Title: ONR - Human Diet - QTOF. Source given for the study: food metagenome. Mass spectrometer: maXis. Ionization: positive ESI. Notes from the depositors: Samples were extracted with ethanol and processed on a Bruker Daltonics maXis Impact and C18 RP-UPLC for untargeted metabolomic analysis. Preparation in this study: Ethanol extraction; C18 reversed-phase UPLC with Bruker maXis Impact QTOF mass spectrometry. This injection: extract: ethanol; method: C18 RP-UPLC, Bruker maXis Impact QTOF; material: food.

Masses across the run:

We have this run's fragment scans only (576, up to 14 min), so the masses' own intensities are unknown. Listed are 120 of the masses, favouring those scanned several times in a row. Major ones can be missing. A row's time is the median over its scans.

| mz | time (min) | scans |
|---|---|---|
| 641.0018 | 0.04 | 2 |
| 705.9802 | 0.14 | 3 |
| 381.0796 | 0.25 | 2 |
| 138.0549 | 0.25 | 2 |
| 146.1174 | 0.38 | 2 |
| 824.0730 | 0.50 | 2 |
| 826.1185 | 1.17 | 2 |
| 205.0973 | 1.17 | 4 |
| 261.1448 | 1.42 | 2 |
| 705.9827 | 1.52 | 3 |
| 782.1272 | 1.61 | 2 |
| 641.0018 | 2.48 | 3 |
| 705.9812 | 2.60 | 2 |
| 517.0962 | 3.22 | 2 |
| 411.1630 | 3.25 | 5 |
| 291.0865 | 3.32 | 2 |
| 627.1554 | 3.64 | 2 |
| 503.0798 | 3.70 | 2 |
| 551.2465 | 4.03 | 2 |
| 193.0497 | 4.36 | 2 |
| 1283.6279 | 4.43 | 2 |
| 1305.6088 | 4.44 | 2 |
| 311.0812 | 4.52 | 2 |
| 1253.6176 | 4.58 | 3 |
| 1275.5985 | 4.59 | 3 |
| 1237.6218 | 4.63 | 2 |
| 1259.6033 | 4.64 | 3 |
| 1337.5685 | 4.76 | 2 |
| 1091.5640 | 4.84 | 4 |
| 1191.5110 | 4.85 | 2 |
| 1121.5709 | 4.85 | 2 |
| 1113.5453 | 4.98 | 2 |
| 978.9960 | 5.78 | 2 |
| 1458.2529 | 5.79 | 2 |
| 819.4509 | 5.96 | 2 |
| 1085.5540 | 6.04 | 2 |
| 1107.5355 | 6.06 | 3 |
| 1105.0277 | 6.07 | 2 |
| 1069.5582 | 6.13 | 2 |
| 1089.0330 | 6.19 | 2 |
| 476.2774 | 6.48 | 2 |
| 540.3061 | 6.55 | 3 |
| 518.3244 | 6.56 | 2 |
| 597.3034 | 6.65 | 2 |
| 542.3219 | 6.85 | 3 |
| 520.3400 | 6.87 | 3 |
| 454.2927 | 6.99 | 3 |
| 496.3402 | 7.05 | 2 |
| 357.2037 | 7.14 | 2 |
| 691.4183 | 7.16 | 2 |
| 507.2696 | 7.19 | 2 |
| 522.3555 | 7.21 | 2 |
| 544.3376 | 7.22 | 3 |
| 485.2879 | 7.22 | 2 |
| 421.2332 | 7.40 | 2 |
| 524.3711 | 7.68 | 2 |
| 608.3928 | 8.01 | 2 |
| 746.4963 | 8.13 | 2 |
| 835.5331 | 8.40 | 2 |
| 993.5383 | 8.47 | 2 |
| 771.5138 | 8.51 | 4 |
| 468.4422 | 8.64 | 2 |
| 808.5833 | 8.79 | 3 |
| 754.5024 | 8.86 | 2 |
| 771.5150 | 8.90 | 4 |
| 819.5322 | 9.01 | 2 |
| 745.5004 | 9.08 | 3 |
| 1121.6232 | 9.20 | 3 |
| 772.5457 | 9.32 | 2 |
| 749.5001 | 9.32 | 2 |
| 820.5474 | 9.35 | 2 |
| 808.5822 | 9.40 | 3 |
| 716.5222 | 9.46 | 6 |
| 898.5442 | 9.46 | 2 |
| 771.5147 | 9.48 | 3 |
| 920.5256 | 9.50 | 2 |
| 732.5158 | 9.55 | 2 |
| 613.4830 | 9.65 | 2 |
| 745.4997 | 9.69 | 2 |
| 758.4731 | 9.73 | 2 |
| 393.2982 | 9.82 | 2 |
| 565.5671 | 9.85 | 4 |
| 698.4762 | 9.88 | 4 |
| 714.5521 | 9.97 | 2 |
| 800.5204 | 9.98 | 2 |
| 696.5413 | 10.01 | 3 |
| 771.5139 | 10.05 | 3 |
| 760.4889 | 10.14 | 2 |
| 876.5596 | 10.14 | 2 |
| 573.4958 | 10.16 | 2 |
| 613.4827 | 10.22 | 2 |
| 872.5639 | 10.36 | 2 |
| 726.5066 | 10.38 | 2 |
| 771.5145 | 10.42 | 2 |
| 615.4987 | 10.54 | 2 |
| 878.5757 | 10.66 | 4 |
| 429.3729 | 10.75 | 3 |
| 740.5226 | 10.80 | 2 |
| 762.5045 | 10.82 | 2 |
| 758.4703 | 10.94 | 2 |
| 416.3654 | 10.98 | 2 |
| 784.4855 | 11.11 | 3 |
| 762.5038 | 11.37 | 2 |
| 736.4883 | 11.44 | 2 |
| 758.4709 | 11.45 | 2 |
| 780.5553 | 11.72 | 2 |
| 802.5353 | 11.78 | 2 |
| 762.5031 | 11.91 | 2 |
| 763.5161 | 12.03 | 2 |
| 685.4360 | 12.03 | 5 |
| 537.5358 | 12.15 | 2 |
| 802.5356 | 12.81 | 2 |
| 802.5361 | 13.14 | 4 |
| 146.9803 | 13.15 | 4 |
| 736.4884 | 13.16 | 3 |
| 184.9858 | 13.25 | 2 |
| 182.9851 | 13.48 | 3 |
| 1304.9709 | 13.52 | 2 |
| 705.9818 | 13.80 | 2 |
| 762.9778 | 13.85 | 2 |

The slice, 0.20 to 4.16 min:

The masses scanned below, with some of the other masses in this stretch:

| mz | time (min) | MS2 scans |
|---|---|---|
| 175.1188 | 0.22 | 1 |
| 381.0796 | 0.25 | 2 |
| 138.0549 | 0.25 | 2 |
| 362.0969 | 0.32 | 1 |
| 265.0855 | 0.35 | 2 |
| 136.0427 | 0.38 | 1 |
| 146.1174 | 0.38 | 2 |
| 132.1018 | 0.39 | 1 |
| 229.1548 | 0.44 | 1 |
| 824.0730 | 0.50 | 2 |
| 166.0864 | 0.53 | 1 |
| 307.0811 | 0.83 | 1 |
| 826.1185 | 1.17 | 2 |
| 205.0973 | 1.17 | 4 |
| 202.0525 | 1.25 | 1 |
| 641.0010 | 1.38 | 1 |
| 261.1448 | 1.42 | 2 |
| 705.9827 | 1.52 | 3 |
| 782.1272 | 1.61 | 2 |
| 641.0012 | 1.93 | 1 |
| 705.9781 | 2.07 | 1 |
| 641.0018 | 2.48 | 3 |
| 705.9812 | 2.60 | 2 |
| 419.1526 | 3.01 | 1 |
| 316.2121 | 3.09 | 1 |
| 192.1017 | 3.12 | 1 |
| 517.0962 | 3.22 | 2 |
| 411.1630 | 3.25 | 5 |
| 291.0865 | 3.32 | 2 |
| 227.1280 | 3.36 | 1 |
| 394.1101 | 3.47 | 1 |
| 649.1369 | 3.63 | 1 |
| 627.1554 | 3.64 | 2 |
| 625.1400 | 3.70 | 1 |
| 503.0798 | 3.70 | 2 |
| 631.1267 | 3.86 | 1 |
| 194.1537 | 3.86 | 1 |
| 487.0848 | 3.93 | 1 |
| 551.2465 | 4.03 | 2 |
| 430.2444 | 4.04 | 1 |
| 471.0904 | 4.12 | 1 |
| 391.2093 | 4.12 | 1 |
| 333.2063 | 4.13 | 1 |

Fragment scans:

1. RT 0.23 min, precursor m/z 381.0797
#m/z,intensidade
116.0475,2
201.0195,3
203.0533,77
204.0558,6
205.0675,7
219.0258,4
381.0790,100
Tentative composition C15H18NaO10+. A better scan would help confirm this.
Peaks: 203.0533 C6H12NaO6+ loss of C9H6O4; 219.0258 C9H8NaO5+ loss of C6H10O5; 381.0790 precursor

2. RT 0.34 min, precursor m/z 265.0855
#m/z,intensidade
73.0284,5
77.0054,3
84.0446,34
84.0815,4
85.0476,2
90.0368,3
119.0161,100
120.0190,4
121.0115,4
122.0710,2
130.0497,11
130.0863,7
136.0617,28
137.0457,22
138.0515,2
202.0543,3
[M+H]+ of C9H16N2O5S, probably Glutamyl-S-methylcysteine, CSCC(NC(=O)CCC(N)C(=O)O)C(=O)O. Likely class: Carboxylic acids and derivatives.
Peaks: 73.0284 C3H5O2+ loss of C6H12N2O3S; 84.0446 C4H6NO+ loss of C5H11NO4S; 119.0161 C4H7O2S+ (piece *C(CSC)C(=O)O); 130.0497 C5H8NO3+ (piece *C(=O)CCC(N)C(=O)O); 130.0863 C6H12NO2+ loss of C3H5NO3S
Ranked candidates for C9H16N2O5S [M+H]+: Glutamyl-S-methylcysteine, CSCC(NC(=O)CCC(N)C(=O)O)C(=O)O 0.70; something else 0.30

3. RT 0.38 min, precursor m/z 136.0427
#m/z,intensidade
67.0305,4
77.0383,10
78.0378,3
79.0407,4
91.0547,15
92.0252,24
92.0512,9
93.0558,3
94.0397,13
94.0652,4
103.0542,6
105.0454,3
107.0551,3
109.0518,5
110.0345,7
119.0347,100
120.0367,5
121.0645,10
Unassigned.

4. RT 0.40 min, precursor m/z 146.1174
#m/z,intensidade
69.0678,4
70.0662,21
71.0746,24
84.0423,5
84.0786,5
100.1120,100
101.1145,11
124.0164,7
Composition C7H16NO2+; not identified further. Likely class: Carboxylic acids and derivatives. A better scan would help confirm this.
Peaks: 100.1120 C6H14N+ loss of CH2O2

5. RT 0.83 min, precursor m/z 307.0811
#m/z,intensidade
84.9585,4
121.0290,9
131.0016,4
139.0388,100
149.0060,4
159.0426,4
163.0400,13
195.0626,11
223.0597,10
Tentatively Epigallocatechin, Oc1cc(O)c2c(c1)OC(c1cc(O)c(O)c(O)c1)C(O)C2 (C15H14O7, [M+H]+). Likely class: Flavonoids.
Peaks: 121.0290 C7H5O2+ loss of C8H10O5; 139.0388 C7H7O3+ loss of C8H8O4; 163.0400 C9H7O3+ loss of C6H8O4; 223.0597 C11H11O5+ loss of C4H4O2
Ranked candidates for C15H14O7 [M+H]+: Epigallocatechin, Oc1cc(O)c2c(c1)OC(c1cc(O)c(O)c(O)c1)C(O)C2 0.65; something else 0.35

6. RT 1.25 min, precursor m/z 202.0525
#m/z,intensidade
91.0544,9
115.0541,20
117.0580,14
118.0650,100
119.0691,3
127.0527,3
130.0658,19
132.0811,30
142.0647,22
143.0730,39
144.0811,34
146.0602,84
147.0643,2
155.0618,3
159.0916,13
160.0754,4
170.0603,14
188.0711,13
Low-mass fragments fit 91.0544 C7H7+.

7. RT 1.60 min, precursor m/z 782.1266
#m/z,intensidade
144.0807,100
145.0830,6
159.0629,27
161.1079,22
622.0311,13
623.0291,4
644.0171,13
Low-mass fragments fit 161.1079 C10H13N2+, 144.0807 C10H10N+.

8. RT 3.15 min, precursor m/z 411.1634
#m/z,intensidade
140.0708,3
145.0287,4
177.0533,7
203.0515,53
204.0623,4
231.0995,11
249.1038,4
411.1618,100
Composition C18H28NaO9+; not identified further. A better scan would help confirm this.

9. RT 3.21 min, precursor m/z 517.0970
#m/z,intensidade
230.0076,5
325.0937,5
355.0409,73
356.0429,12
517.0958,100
Composition C22H22NaO13+; not identified further. A better scan would help confirm this.

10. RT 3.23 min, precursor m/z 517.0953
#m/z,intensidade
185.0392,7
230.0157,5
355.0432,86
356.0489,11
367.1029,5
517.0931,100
[M+Na]+ of C22H22O13; probably Patulitrin, COc1c(OC2OC(CO)C(O)C(O)C2O)cc2oc(-c3ccc(O)c(O)c3)c(O)c(=O)c2c1O or a near isomer.
Peaks: 355.0432 C16H12NaO8+ loss of C6H10O5; 367.1029 C17H19O9+ loss of C5H3NaO4; 517.0931 precursor

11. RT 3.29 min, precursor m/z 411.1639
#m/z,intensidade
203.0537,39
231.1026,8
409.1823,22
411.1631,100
Likely formula C18H28O9 ([M+Na]+, ion C18H28NaO9+). A better scan would help confirm this.
Peaks: 203.0537 C6H12NaO6+; 411.1631 precursor
Ranked candidates for C18H28O9 [M+Na]+: beta-Glucopyranosyl-11-hydroxyjasmonic acid, CC(C=CCC1C(=O)CCC1CC(=O)O)OC1OC(CO)C(O)C(O)C1O 0.09; CC=CC(CC1C(=O)CCC1CC(=O)O)OC1OC(CO)C(O)C(O)C1O 0.07; something else 0.84

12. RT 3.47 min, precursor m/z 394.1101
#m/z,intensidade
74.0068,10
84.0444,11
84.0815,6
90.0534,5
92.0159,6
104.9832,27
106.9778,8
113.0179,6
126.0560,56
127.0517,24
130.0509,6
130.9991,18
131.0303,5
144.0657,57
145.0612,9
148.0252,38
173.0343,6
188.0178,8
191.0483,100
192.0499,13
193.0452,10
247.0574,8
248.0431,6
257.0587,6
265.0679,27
Tentative composition C14H24N3O6S2+.
Peaks: 74.0068 C2H4NS+; 84.0444 C4H6NO+; 84.0815 C5H10N+; 92.0159 C2H6NOS+; 104.9832 C3H5S2+; 126.0560 C6H8NO2+; 130.0509 C5H8NO3+; 130.9991 C5H7S2+; 144.0657 C6H10NO3+; 145.0612 C5H9N2O3+; 148.0252 C5H10NS2+; 173.0343 C9H5N2O2+; 193.0452 C5H9N2O6+; 247.0574 C9H15N2O2S2+ loss of C5H9NO4; 257.0587 C10H13N2O4S+ loss of C4H11NO2S; 265.0679 C9H17N2O3S2+ loss of C5H7NO3
Ranked candidates for C14H23N3O6S2 [M+H]+: C=CCSSCC(NC(=O)CCC(N)C(=O)O)C(=O)NC(C)C(=O)O (in silico) 0.13; something else 0.87

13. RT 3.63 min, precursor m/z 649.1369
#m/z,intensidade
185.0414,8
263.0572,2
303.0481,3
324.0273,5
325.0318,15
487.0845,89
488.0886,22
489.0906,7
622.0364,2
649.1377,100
Tentatively q-Gal-glu, O=c1c(OC2OC(CO)C(O)C(O)C2O)c(-c2ccc(O)c(O)c2)oc2cc(OC3OC(CO)C(O)C(O)C3O)cc(O)c12 or a related isomer (C27H30O17, [M+Na]+). Likely class: Flavonoids.
Peaks: 185.0414 C6H10NaO5+; 325.0318 C15H10NaO7+; 487.0845 C21H20NaO12+ loss of C6H10O5; 649.1377 precursor

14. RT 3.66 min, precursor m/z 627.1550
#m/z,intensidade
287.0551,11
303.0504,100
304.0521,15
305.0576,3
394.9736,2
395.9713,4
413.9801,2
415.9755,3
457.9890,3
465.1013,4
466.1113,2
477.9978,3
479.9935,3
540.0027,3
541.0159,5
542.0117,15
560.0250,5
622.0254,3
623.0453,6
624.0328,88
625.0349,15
Comes out with scan 13, and the two masses fit one molecule, C27H30O17, as [M+Na]+ there and [M+H]+ here. The ion is then C27H31O17+.

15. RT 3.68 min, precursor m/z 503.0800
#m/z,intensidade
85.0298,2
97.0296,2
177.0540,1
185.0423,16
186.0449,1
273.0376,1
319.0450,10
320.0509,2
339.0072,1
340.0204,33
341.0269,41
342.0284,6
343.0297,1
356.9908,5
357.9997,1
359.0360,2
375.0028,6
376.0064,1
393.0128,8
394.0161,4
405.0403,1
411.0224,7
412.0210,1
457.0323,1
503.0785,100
[M+Na]+ of C21H20O13; probably Myricetin-3-O-galactoside, O=c1c(OC2OC(CO)C(O)C(O)C2O)c(-c2cc(O)c(O)c(O)c2)oc2cc(O)cc(O)c12 or a near isomer. Likely class: Flavonoids.
Peaks: 185.0423 C6H10NaO5+; 319.0450 C15H11O8+ loss of C6H9NaO5; 341.0269 C15H10NaO8+ loss of C6H10O5; 503.0785 precursor

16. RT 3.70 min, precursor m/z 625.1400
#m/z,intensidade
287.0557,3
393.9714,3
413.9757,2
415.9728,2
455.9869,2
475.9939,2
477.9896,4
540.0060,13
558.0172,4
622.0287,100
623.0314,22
Tentative composition C27H29O17+. A better scan would help confirm this. Some main peaks are unassigned, so the spectrum may be mixed.

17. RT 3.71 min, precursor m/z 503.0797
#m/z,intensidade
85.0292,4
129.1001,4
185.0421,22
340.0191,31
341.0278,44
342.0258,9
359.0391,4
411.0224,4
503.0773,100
[M+Na]+ of C21H20O13; probably Myricetin-3-O-galactoside, O=c1c(OC2OC(CO)C(O)C(O)C2O)c(-c2cc(O)c(O)c(O)c2)oc2cc(O)cc(O)c12 or a near isomer. Likely class: Flavonoids.
Peaks: 85.0292 C4H5O2+; 185.0421 C6H10NaO5+; 340.0191 C15H9NaO8+•; 341.0278 C15H10NaO8+ loss of C6H10O5; 359.0391 C17H11O9+ loss of C4H9NaO4; 503.0773 precursor

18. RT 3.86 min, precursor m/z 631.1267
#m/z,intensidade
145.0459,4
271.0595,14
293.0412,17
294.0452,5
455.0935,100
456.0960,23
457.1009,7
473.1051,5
Likely formula C27H28O16 ([M+Na]+, ion C27H28NaO16+).

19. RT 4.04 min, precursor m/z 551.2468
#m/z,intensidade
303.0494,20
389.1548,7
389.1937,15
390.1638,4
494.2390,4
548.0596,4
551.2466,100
Tentative composition C26H40NaO11+.
Peaks: 303.0494 C15H11O7+; 389.1937 C20H30NaO6+ loss of C6H10O5; 551.2466 precursor

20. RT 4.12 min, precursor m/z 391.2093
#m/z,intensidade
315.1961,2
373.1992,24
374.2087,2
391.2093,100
Likely formula C20H32O6 ([M+Na]+, ion C20H32NaO6+).
Peaks: 315.1961 C20H27O3+; 373.1992 C20H30NaO5+ loss of H2O; 391.2093 precursor
Ranked candidates for C20H32O6 [M+Na]+: 20-hydroxy-PGE2 (LMFA03010014), O=C(O)CCCC=CCC1C(=O)CC(O)C1C=CC(O)CCCCCO 0.09; 5(6)-Epoxy Prostaglandin E1, CCCCCC(O)C=CC1C(O)CC(=O)C1CC1OC1CCCC(=O)O 0.05; something else 0.86

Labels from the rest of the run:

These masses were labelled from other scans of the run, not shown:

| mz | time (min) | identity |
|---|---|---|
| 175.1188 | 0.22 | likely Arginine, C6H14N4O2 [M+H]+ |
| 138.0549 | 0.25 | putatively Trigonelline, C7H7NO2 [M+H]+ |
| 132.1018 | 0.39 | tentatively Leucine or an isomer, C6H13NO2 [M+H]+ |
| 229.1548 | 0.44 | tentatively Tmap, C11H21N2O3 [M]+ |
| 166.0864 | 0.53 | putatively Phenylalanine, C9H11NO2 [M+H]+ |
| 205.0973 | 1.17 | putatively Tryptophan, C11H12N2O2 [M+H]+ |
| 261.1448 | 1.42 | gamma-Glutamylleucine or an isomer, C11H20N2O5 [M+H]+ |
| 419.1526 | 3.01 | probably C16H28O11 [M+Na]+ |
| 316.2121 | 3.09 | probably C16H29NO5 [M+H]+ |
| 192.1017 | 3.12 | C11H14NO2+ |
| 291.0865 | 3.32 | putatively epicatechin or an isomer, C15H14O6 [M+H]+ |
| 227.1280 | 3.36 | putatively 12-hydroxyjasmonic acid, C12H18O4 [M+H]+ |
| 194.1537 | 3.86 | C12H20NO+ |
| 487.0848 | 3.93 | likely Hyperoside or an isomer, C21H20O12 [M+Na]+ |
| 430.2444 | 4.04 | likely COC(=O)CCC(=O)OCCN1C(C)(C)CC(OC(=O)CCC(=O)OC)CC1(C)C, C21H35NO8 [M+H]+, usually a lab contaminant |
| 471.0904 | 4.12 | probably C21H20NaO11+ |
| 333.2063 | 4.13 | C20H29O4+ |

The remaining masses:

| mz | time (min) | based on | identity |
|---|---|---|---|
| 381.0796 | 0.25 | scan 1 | tentatively C15H18NaO10+ |
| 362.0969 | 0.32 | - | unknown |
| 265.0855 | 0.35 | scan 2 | likely Glutamyl-S-methylcysteine, C9H16N2O5S [M+H]+ |
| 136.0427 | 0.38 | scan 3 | unknown |
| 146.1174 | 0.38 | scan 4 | probably C7H16NO2+ |
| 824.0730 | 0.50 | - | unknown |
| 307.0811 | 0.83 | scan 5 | tentatively Epigallocatechin, C15H14O7 [M+H]+ |
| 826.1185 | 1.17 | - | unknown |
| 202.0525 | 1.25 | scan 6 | unknown |
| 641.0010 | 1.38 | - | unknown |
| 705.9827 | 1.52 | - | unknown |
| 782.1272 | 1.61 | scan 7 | unknown |
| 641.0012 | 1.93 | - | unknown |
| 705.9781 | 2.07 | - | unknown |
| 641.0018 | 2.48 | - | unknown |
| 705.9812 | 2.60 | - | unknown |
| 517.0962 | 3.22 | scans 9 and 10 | likely Patulitrin or an isomer, C22H22O13 [M+Na]+ |
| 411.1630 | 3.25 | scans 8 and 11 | probably C18H28O9 [M+Na]+ |
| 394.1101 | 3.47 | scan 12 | tentatively C14H24N3O6S2+ |
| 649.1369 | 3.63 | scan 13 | tentatively q-Gal-glu or an isomer, C27H30O17 [M+Na]+ |
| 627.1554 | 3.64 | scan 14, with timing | probably [M+H]+ of the molecule that gives 649.1369 (tentatively q-Gal-glu or an isomer) |
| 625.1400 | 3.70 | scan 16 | tentatively C27H29O17+ (the spectrum may be mixed) |
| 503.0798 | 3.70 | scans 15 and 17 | likely Myricetin-3-O-galactoside or an isomer, C21H20O13 [M+Na]+ |
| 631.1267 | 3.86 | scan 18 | probably C27H28O16 [M+Na]+ |
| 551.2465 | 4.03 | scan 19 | tentatively C26H40NaO11+ |
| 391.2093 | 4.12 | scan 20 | probably C20H32O6 [M+Na]+ |

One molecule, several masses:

- At 3.63 min, 2 masses probably come from one molecule, tentatively q-Gal-glu or an isomer (C27H30O17): 649.1369 [M+Na]+ and 627.1554 [M+H]+.